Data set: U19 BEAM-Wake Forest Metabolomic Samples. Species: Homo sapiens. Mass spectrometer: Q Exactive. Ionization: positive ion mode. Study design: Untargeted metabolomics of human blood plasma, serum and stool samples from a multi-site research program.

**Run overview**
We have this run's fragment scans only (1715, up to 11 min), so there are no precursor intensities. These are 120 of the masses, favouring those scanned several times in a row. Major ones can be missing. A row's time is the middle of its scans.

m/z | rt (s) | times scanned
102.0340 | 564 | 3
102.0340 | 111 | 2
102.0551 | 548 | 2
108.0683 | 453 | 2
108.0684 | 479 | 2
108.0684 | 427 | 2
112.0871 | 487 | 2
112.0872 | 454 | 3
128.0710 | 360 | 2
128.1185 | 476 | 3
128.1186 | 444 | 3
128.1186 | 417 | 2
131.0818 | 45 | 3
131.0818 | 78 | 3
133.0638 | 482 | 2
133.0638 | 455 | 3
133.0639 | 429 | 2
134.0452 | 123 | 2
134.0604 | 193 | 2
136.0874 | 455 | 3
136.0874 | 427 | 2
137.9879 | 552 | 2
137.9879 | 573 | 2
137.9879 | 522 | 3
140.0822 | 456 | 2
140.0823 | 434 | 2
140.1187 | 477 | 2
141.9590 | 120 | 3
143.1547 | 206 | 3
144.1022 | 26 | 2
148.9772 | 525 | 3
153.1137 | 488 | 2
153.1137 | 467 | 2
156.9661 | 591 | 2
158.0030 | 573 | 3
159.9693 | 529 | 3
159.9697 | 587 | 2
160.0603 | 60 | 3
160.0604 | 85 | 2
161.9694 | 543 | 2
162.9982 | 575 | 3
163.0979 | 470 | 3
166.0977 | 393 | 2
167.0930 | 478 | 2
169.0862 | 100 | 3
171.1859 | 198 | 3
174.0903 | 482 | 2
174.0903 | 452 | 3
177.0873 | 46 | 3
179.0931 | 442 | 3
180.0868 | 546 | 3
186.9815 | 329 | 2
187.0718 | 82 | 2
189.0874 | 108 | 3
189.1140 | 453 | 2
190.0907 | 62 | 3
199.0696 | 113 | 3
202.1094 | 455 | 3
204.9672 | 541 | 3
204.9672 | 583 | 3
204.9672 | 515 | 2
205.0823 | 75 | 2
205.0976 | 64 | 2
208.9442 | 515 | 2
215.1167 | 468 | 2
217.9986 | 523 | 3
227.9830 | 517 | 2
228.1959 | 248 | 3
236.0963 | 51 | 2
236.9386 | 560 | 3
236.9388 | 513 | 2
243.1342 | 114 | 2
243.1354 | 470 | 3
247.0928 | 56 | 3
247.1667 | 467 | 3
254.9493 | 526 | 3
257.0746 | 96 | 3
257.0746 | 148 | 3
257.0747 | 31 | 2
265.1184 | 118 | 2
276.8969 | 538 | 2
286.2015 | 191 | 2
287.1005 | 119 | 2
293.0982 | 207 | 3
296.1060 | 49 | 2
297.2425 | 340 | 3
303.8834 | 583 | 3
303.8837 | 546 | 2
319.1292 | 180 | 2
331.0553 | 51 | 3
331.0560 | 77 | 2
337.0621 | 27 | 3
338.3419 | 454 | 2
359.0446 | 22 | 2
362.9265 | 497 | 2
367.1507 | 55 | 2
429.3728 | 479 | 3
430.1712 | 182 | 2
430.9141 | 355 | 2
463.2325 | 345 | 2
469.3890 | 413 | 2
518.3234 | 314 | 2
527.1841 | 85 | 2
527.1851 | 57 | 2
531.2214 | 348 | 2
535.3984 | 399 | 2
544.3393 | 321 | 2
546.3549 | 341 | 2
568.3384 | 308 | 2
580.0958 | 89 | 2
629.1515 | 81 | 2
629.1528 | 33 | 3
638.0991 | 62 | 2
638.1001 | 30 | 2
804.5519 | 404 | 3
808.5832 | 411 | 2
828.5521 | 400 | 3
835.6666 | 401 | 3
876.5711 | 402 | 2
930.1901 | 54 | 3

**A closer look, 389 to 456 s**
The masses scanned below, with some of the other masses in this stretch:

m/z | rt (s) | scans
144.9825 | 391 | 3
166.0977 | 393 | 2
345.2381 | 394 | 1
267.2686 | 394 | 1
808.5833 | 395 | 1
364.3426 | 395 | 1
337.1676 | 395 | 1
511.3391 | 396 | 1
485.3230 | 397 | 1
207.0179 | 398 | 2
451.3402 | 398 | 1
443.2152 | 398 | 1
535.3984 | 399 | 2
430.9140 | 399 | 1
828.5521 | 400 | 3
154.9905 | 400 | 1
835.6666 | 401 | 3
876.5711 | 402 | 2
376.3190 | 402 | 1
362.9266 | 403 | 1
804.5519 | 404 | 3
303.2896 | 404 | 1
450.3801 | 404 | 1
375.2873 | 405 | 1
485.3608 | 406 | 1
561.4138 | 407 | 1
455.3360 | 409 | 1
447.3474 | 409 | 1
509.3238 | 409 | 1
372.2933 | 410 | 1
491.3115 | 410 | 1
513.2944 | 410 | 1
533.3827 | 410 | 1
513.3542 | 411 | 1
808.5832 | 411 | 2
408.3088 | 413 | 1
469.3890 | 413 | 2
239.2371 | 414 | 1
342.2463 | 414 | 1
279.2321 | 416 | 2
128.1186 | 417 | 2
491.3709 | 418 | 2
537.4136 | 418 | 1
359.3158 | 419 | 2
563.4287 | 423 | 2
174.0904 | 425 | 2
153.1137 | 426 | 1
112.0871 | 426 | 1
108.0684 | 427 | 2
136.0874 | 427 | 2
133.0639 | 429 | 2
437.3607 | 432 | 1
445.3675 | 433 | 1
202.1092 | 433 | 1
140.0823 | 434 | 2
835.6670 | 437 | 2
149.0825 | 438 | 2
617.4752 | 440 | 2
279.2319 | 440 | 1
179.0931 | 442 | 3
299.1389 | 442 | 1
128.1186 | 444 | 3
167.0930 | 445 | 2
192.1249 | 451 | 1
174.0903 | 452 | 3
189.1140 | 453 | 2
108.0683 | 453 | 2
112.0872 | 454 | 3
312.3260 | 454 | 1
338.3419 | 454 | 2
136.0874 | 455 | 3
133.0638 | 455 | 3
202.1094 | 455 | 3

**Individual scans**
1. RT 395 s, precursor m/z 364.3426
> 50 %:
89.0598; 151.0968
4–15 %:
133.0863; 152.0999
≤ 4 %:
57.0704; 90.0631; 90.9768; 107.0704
Tentatively 2-[2-(2-tetradecoxyethoxy)ethoxy]ethanol, CCCCCCCCCCCCCCOCCOCCOCCO or a related isomer (C20H42O4, [M+NH4]+). Estimated probability 0.52. Likely class: Organooxygen compounds.
Peaks:
151.0968 = C6H15O4+

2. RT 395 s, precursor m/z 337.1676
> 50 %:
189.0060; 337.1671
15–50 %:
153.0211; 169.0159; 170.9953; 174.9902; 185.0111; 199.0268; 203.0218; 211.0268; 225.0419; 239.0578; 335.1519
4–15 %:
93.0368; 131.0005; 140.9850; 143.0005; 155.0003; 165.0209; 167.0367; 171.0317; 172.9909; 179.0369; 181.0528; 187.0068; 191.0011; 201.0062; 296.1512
Likely metal adduct ion. Estimated probability 0.88.

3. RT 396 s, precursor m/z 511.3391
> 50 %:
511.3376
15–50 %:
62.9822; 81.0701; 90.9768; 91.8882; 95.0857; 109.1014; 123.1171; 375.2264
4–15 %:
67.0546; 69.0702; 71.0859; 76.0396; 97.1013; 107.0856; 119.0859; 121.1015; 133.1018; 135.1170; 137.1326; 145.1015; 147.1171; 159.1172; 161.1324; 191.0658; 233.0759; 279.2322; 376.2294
Ion formula probably C30H48NaO5+. Another ion of the same compound would help confirm this. Estimated probability 0.81.
Peaks:
511.3376 = C30H48NaO5+ (precursor)
279.2322 = C18H31O2+
161.1324 = C12H17+
159.1172 = C12H15+
147.1171 = C11H15+
145.1015 = C11H13+
137.1326 = C10H17+
135.1170 = C10H15+
133.1018 = C10H13+
123.1171 = C9H15+
121.1015 = C9H13+
119.0859 = C9H11+
109.1014 = C8H13+
107.0856 = C8H11+
97.1013 = C7H13+
95.0857 = C7H11+
81.0701 = C6H9+
71.0859 = C5H11+
69.0702 = C5H9+
67.0546 = C5H7+

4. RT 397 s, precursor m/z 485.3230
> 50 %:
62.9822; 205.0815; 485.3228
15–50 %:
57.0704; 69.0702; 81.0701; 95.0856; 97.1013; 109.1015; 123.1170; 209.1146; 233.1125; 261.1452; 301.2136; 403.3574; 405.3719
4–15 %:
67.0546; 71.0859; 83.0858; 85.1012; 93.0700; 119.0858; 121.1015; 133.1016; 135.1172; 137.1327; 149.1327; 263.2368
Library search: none. Formula: undetermined. By mass alone: 149.1327 C11H17+, 137.1327 C10H17+, 135.1172 C10H15+, 133.1016 C10H13+, 123.1170 C9H15+, 121.1015 C9H13+, 119.0858 C9H11+, 109.1015 C8H13+, 97.1013 C7H13+, 95.0856 C7H11+, 93.0700 C7H9+, 85.1012 C6H13+, 83.0858 C6H11+, 81.0701 C6H9+, 71.0859 C5H11+, 69.0702 C5H9+, 67.0546 C5H7+, 57.0704 C4H9+.

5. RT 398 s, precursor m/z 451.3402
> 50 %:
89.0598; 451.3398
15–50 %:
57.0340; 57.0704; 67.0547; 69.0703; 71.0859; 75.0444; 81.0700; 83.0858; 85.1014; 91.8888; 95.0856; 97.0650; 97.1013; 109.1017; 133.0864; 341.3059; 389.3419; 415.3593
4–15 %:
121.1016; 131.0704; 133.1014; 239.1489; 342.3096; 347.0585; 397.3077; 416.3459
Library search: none. Formula: undetermined. Neutral losses: 3 H2O to 397.3077. By mass alone: 133.1014 C10H13+, 133.0864 C6H13O3+, 131.0704 C6H11O3+, 121.1016 C9H13+, 109.1017 C8H13+, 97.1013 C7H13+, 97.0650 C6H9O+, 95.0856 C7H11+, 89.0598 C4H9O2+, 85.1014 C6H13+, 83.0858 C6H11+, 81.0700 C6H9+, 75.0444 C3H7O2+, 71.0859 C5H11+, 69.0703 C5H9+, 67.0547 C5H7+, 57.0704 C4H9+, 57.0340 C3H5O+.

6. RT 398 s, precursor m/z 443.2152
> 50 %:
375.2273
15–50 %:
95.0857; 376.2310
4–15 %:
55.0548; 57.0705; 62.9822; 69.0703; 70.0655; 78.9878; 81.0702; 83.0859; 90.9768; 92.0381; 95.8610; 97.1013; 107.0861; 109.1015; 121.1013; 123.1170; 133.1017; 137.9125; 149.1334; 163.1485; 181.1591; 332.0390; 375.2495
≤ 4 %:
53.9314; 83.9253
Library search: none. Formula: undetermined. By mass alone: 163.1485 C12H19+, 133.1017 C10H13+, 121.1013 C9H13+, 109.1015 C8H13+, 107.0861 C8H11+, 97.1013 C7H13+, 95.0857 C7H11+, 83.0859 C6H11+, 81.0702 C6H9+, 70.0655 C4H8N+, 69.0703 C5H9+.

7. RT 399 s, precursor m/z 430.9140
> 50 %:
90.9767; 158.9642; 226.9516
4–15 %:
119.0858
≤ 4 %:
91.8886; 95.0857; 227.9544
Likely salt cluster ion. Estimated probability 0.84.

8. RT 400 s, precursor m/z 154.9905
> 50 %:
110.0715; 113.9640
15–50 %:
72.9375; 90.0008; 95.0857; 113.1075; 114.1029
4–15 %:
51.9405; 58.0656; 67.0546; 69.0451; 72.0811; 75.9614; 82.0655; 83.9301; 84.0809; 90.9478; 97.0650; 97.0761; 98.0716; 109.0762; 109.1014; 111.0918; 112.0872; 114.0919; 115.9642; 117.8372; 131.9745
Reads as iron adduct ion (FeC4H7N2O+). This scan alone may not settle the call. Estimated probability 0.95.

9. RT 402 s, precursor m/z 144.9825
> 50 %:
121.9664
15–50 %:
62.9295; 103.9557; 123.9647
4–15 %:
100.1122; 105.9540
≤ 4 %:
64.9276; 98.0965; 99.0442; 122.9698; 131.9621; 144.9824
Likely inorganic or metal-containing ion. Estimated probability 0.80.

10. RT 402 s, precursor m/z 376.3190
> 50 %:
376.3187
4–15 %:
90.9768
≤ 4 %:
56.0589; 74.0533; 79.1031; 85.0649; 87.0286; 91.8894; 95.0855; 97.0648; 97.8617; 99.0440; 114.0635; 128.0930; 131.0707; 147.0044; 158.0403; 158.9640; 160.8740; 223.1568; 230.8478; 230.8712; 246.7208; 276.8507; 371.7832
The ion is C22H43NNaO2+. Another ion of the same compound would help confirm this.

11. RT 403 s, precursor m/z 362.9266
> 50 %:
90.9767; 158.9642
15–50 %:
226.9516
Likely salt cluster ion. Estimated probability 0.94.

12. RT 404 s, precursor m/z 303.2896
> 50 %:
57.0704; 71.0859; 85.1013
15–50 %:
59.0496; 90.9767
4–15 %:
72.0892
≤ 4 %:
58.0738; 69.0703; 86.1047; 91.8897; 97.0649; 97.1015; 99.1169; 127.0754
Tentatively 1-(1-dodecoxypropan-2-yloxy)propan-2-ol, CCCCCCCCCCCCOCC(C)OCC(C)O or a related isomer (C18H38O3, [M+H]+). Estimated probability 0.53. Likely class: Organooxygen compounds.
Peaks:
85.1013 = C6H13+
71.0859 = C5H11+
59.0496 = C3H7O+
57.0704 = C4H9+

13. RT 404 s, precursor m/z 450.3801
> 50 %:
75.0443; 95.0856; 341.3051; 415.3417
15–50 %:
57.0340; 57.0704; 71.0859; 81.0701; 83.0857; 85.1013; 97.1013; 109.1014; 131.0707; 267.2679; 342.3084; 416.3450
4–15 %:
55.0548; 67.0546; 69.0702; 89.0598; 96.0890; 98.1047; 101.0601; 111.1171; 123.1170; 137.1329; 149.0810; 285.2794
Tentatively 3-(2,3-Dihydroxypropoxy)-2-hydroxypropyl stearate, CCCCCCCCCCCCCCCCCC(=O)OCC(O)COCC(O)CO or a related isomer (C24H48O6, [M+NH4]+). Estimated probability 0.53. Likely class: Glycerolipids.
Peaks:
415.3417 = C24H47O5+ loss of H2O + NH3
341.3051 = C21H41O3+
285.2794 = C18H37O2+
149.0810 = C6H13O4+
137.1329 = C10H17+
131.0707 = C6H11O3+
123.1170 = C9H15+
111.1171 = C8H15+
109.1014 = C8H13+
101.0601 = C5H9O2+
97.1013 = C7H13+
95.0856 = C7H11+
85.1013 = C6H13+
83.0857 = C6H11+
81.0701 = C6H9+
75.0443 = C3H7O2+
71.0859 = C5H11+
69.0702 = C5H9+
67.0546 = C5H7+
57.0704 = C4H9+
57.0340 = C3H5O+
55.0548 = C4H7+

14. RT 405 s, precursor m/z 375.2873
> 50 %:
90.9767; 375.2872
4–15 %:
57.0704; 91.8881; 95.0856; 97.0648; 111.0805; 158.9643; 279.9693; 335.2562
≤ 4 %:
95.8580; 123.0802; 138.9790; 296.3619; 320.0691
The ion is C22H40NaO3+. Another ion of the same compound would help confirm this.

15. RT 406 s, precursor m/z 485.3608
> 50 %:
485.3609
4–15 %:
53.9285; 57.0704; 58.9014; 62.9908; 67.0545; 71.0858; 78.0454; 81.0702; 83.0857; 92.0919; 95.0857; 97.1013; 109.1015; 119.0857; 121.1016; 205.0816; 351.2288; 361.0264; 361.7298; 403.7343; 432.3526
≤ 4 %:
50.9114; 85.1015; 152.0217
Tentatively Cc1c(C)c2c(c(C)c1O)CCC(C)(CCCC(C)CCCC(C)(O)CCCC(C)(C)O)O2 or a related isomer (C29H50O4, [M+Na]+). Estimated probability 0.52. Likely class: Prenol lipids. Another ion of the same compound would help confirm this.
Peaks:
485.3609 = C29H50NaO4+ (precursor)
121.1016 = C9H13+
119.0857 = C9H11+
109.1015 = C8H13+
97.1013 = C7H13+
95.0857 = C7H11+
85.1015 = C6H13+
83.0857 = C6H11+
81.0702 = C6H9+
71.0858 = C5H11+
67.0545 = C5H7+
57.0704 = C4H9+

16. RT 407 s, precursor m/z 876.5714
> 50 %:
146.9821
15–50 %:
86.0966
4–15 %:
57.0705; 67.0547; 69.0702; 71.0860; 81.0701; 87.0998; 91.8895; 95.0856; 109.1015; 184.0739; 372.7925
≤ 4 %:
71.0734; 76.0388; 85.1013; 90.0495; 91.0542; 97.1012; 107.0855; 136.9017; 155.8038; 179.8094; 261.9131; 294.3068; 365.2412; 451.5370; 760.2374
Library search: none. Formula: undetermined. By mass alone: 109.1015 C8H13+, 95.0856 C7H11+, 86.0966 C5H12N+, 81.0701 C6H9+, 71.0860 C5H11+, 67.0547 C5H7+.

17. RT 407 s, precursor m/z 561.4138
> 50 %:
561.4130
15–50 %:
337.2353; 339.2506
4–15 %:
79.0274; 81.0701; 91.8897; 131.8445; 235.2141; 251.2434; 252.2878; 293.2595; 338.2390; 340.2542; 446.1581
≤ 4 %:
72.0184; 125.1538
Ion formula probably C32H58NaO6+. This scan alone may not settle the call.

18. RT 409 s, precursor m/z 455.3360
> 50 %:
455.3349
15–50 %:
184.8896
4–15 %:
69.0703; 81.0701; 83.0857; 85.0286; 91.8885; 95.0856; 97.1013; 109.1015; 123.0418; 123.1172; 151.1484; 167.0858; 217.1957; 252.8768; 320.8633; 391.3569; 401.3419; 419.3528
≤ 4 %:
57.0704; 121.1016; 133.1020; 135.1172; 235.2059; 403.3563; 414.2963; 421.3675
Elutes with scan 13, and the two masses fit one molecule, C24H48O6, as [M+NH4]+ there and [M+Na]+ here. The ion is then C24H48NaO6+.
Peaks:
455.3349 = C24H48NaO6+ (precursor)
235.2059 = C16H27O+
217.1957 = C16H25+
151.1484 = C11H19+
135.1172 = C10H15+
133.1020 = C10H13+
123.1172 = C9H15+
123.0418 = C5H8NaO2+
121.1016 = C9H13+
109.1015 = C8H13+
97.1013 = C7H13+
95.0856 = C7H11+
85.0286 = C4H5O2+
83.0857 = C6H11+
81.0701 = C6H9+
69.0703 = C5H9+
57.0704 = C4H9+

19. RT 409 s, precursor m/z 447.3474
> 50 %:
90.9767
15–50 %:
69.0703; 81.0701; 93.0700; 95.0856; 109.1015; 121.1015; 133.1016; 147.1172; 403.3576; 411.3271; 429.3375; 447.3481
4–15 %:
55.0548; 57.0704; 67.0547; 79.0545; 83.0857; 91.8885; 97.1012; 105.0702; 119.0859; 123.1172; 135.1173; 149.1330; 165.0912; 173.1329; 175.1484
Ion formula probably C28H47O4+. Estimated probability 0.89.
Peaks:
447.3481 = C28H47O4+ (precursor)
429.3375 = C28H45O3+ loss of H2O
411.3271 = C28H43O2+ loss of 2 H2O
403.3576 = C27H47O2+ loss of CO2
175.1484 = C13H19+
173.1329 = C13H17+
165.0912 = C10H13O2+
149.1330 = C11H17+
147.1172 = C11H15+
135.1173 = C10H15+
133.1016 = C10H13+
123.1172 = C9H15+
121.1015 = C9H13+
119.0859 = C9H11+
109.1015 = C8H13+
105.0702 = C8H9+
97.1012 = C7H13+
95.0856 = C7H11+
93.0700 = C7H9+
83.0857 = C6H11+
81.0701 = C6H9+
79.0545 = C6H7+
69.0703 = C5H9+
67.0547 = C5H7+
57.0704 = C4H9+
55.0548 = C4H7+

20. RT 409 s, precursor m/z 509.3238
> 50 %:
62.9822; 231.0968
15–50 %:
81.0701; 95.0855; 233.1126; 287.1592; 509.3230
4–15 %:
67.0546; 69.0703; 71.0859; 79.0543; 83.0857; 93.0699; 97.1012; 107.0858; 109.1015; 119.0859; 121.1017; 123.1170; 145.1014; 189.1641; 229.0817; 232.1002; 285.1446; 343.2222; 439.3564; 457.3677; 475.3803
Ion formula probably C30H46NaO5+. Another ion of the same compound would help confirm this. Much of the strong signal is not assigned to this ion.

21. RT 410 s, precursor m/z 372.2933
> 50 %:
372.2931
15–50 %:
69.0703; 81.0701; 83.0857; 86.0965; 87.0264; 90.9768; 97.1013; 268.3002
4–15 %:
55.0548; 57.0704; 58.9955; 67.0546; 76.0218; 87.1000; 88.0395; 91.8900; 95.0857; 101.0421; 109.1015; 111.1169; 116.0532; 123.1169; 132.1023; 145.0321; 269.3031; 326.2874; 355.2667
C21H42NO2S+; most likely C21H41NO2S as [M+H]+. No structure assigned. Estimated probability 0.79.
Peaks:
372.2931 = C21H42NO2S+ (precursor)
355.2667 = C21H39O2S+ loss of NH3
326.2874 = C20H40NS+ loss of CH2O2
268.3002 = C18H38N+
145.0321 = C6H9O2S+
132.1023 = C6H14NO2+
123.1169 = C9H15+
116.0532 = C5H10NS+
111.1169 = C8H15+
109.1015 = C8H13+
101.0421 = C5H9S+
97.1013 = C7H13+
95.0857 = C7H11+
88.0395 = C3H6NO2+
87.0264 = C4H7S+
86.0965 = C5H12N+
83.0857 = C6H11+
81.0701 = C6H9+
76.0218 = C2H6NS+
69.0703 = C5H9+
67.0546 = C5H7+
58.9955 = C2H3S+
57.0704 = C4H9+
55.0548 = C4H7+
Chance of each structure for C21H41NO2S [M+H]+:
CCCCCCCCCCCCCCCCCC1NC(C(=O)O)CS1 (in silico) (0.18)
2-(octadec-9-enylamino)-3-sulfanylpropanoic acid, CCCCCCCCC=CCCCCCCCCNC(CS)C(=O)O (0.05)
something else (0.77)

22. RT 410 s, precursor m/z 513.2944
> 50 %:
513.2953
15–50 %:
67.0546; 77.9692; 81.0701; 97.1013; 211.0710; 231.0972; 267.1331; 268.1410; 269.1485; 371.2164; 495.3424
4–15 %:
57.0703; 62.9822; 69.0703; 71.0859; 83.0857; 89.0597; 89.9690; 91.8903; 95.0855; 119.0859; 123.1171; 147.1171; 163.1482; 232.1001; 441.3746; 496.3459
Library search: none. Formula: undetermined. By mass alone: 163.1482 C12H19+, 147.1171 C11H15+, 123.1171 C9H15+, 119.0859 C9H11+, 97.1013 C7H13+, 95.0855 C7H11+, 89.0597 C4H9O2+, 83.0857 C6H11+, 81.0701 C6H9+, 71.0859 C5H11+, 69.0703 C5H9+, 67.0546 C5H7+, 57.0703 C4H9+.

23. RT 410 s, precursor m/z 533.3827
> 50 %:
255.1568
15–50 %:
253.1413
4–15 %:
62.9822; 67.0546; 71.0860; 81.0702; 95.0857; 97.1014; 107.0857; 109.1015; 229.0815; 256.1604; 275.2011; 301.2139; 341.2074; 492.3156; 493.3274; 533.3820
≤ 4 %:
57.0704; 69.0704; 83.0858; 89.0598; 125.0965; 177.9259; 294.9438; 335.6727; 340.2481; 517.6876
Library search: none. Formula: undetermined. By mass alone: 109.1015 C8H13+, 95.0857 C7H11+, 81.0702 C6H9+.

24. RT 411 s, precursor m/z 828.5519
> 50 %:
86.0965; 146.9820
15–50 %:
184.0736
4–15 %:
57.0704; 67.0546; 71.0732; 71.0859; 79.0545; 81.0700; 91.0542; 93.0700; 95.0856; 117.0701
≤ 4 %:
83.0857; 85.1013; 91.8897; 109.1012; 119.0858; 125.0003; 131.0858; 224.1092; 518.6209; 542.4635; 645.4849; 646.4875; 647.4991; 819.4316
Likely the lipid PC 38:6 (C46H80NO8P, [M+Na]+). Estimated probability 0.81.
Peaks:
146.9820 = C2H5NaO4P+
117.0701 = C9H9+
95.0856 = C7H11+
93.0700 = C7H9+
91.0542 = C7H7+
86.0965 = C5H12N+
81.0700 = C6H9+
79.0545 = C6H7+
71.0859 = C5H11+
67.0546 = C5H7+
57.0704 = C4H9+

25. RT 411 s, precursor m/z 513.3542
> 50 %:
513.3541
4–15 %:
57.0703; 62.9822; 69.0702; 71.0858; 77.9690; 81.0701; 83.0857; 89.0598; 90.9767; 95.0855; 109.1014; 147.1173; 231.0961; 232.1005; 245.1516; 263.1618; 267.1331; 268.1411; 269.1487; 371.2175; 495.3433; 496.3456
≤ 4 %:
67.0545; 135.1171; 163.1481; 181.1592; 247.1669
Ion formula probably C27H49N2O7+. This scan alone may not settle the call. Estimated probability 0.78.
Peaks:
513.3541 = C27H49N2O7+ (precursor)
495.3433 = C27H47N2O6+ loss of H2O
371.2175 = C18H31N2O6+
232.1005 = C16H12N2+•
181.1592 = C12H21O+
163.1481 = C12H19+
147.1173 = C11H15+
135.1171 = C10H15+
109.1014 = C8H13+
95.0855 = C7H11+
83.0857 = C6H11+
81.0701 = C6H9+
71.0858 = C5H11+
69.0702 = C5H9+
67.0545 = C5H7+
57.0703 = C4H9+

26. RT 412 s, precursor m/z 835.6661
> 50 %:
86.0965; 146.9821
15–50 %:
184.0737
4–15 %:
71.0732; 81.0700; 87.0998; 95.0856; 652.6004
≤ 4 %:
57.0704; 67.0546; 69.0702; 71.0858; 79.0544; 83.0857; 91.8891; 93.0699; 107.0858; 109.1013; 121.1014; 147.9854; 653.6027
Ion formula probably C47H93N2NaO6P+. Estimated probability 0.65.
Peaks:
652.6004 = C42H79NNaO2+
146.9821 = C2H5NaO4P+
95.0856 = C7H11+
86.0965 = C5H12N+
81.0700 = C6H9+

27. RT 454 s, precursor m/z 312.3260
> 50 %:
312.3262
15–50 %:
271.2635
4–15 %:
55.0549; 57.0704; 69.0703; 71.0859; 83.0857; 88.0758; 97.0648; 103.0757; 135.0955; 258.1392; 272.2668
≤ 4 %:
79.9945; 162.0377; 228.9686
The ion is C20H42NO+. This scan alone may not settle the call.

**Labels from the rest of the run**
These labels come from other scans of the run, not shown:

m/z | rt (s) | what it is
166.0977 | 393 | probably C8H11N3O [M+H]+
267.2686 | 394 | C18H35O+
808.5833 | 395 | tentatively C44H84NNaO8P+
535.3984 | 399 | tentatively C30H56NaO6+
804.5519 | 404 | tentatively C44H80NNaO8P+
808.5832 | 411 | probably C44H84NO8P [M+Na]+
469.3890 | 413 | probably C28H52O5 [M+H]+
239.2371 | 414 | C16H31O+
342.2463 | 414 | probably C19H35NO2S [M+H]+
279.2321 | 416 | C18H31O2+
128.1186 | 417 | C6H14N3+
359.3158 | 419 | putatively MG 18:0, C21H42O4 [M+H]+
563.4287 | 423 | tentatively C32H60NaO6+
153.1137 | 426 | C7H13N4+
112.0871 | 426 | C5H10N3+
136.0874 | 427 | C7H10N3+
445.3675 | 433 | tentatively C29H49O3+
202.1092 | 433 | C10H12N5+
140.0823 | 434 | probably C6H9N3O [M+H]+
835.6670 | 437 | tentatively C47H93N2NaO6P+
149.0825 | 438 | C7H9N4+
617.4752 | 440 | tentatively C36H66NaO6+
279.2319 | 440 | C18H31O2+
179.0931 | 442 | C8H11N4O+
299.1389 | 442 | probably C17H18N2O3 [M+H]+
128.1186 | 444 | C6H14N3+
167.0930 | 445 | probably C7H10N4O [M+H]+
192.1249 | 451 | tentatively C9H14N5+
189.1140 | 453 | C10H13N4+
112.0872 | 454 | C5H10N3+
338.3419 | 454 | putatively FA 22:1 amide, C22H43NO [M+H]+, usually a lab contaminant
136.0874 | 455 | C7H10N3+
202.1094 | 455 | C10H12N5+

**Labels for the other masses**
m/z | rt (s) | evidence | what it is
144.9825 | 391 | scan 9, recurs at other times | probably an inorganic or metal-containing ion (perhaps background, or a peak's tail)
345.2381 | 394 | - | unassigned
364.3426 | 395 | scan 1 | tentatively 2-[2-(2-tetradecoxyethoxy)ethoxy]ethanol or an isomer, C20H42O4 [M+NH4]+, usually a lab contaminant
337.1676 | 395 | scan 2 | probably a metal adduct ion
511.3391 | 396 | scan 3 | tentatively C30H48NaO5+
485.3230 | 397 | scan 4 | unassigned
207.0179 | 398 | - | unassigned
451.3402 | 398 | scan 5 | unassigned
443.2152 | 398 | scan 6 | unassigned
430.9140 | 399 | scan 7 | probably a salt cluster ion
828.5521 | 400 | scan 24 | likely PC 38:6, C46H80NO8P [M+Na]+
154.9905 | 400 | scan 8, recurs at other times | probably an iron adduct ion (perhaps background, or a peak's tail)
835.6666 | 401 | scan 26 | tentatively C47H93N2NaO6P+
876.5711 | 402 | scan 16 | unassigned
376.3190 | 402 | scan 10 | probably C22H43NNaO2+
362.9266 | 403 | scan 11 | probably a salt cluster ion
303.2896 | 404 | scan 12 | tentatively 1-(1-dodecoxypropan-2-yloxy)propan-2-ol or an isomer, C18H38O3 [M+H]+, usually a lab contaminant
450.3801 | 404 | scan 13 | tentatively 3-(2,3-Dihydroxypropoxy)-2-hydroxypropyl stearate or an isomer, C24H48O6 [M+NH4]+, usually a lab contaminant
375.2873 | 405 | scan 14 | probably C22H40NaO3+
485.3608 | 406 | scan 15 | tentatively Cc1c(C)c2c(c(C)c1O)CCC(C)(CCCC(C)CCCC(C)(O)CCCC(C)(C)O)O2 or an isomer, C29H50O4 [M+Na]+
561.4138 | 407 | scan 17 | tentatively C32H58NaO6+
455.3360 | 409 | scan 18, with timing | probably [M+Na]+ of the molecule that gives 450.3801 (C24H48O6), usually a lab contaminant
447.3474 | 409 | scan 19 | tentatively C28H47O4+
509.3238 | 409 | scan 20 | tentatively C30H46NaO5+ (the spectrum may be mixed)
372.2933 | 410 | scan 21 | probably C21H41NO2S [M+H]+
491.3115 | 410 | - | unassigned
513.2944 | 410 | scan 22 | unassigned
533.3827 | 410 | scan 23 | unassigned
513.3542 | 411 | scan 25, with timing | tentatively C27H49N2O7+, though it may just be [M+2Na-H]+ of the molecule that gives 469.3890 (C28H52O5)
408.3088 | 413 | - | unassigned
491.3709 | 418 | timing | probably [M+Na]+ of the molecule that gives 469.3890 (C28H52O5)
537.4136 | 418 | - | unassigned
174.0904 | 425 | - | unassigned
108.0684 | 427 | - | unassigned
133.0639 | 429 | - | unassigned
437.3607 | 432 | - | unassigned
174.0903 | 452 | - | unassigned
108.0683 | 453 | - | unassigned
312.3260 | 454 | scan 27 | probably C20H42NO+
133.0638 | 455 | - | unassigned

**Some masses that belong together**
- At 404 s, 2 masses probably come from one molecule, tentatively 3-(2,3-Dihydroxypropoxy)-2-hydroxypropyl stearate or an isomer (C24H48O6), usually a lab contaminant: 450.3801 [M+NH4]+ and 455.3360 [M+Na]+.
- At 413 s, 2 masses probably come from one molecule, C28H52O5: 469.3890 [M+H]+ and 491.3709 [M+Na]+.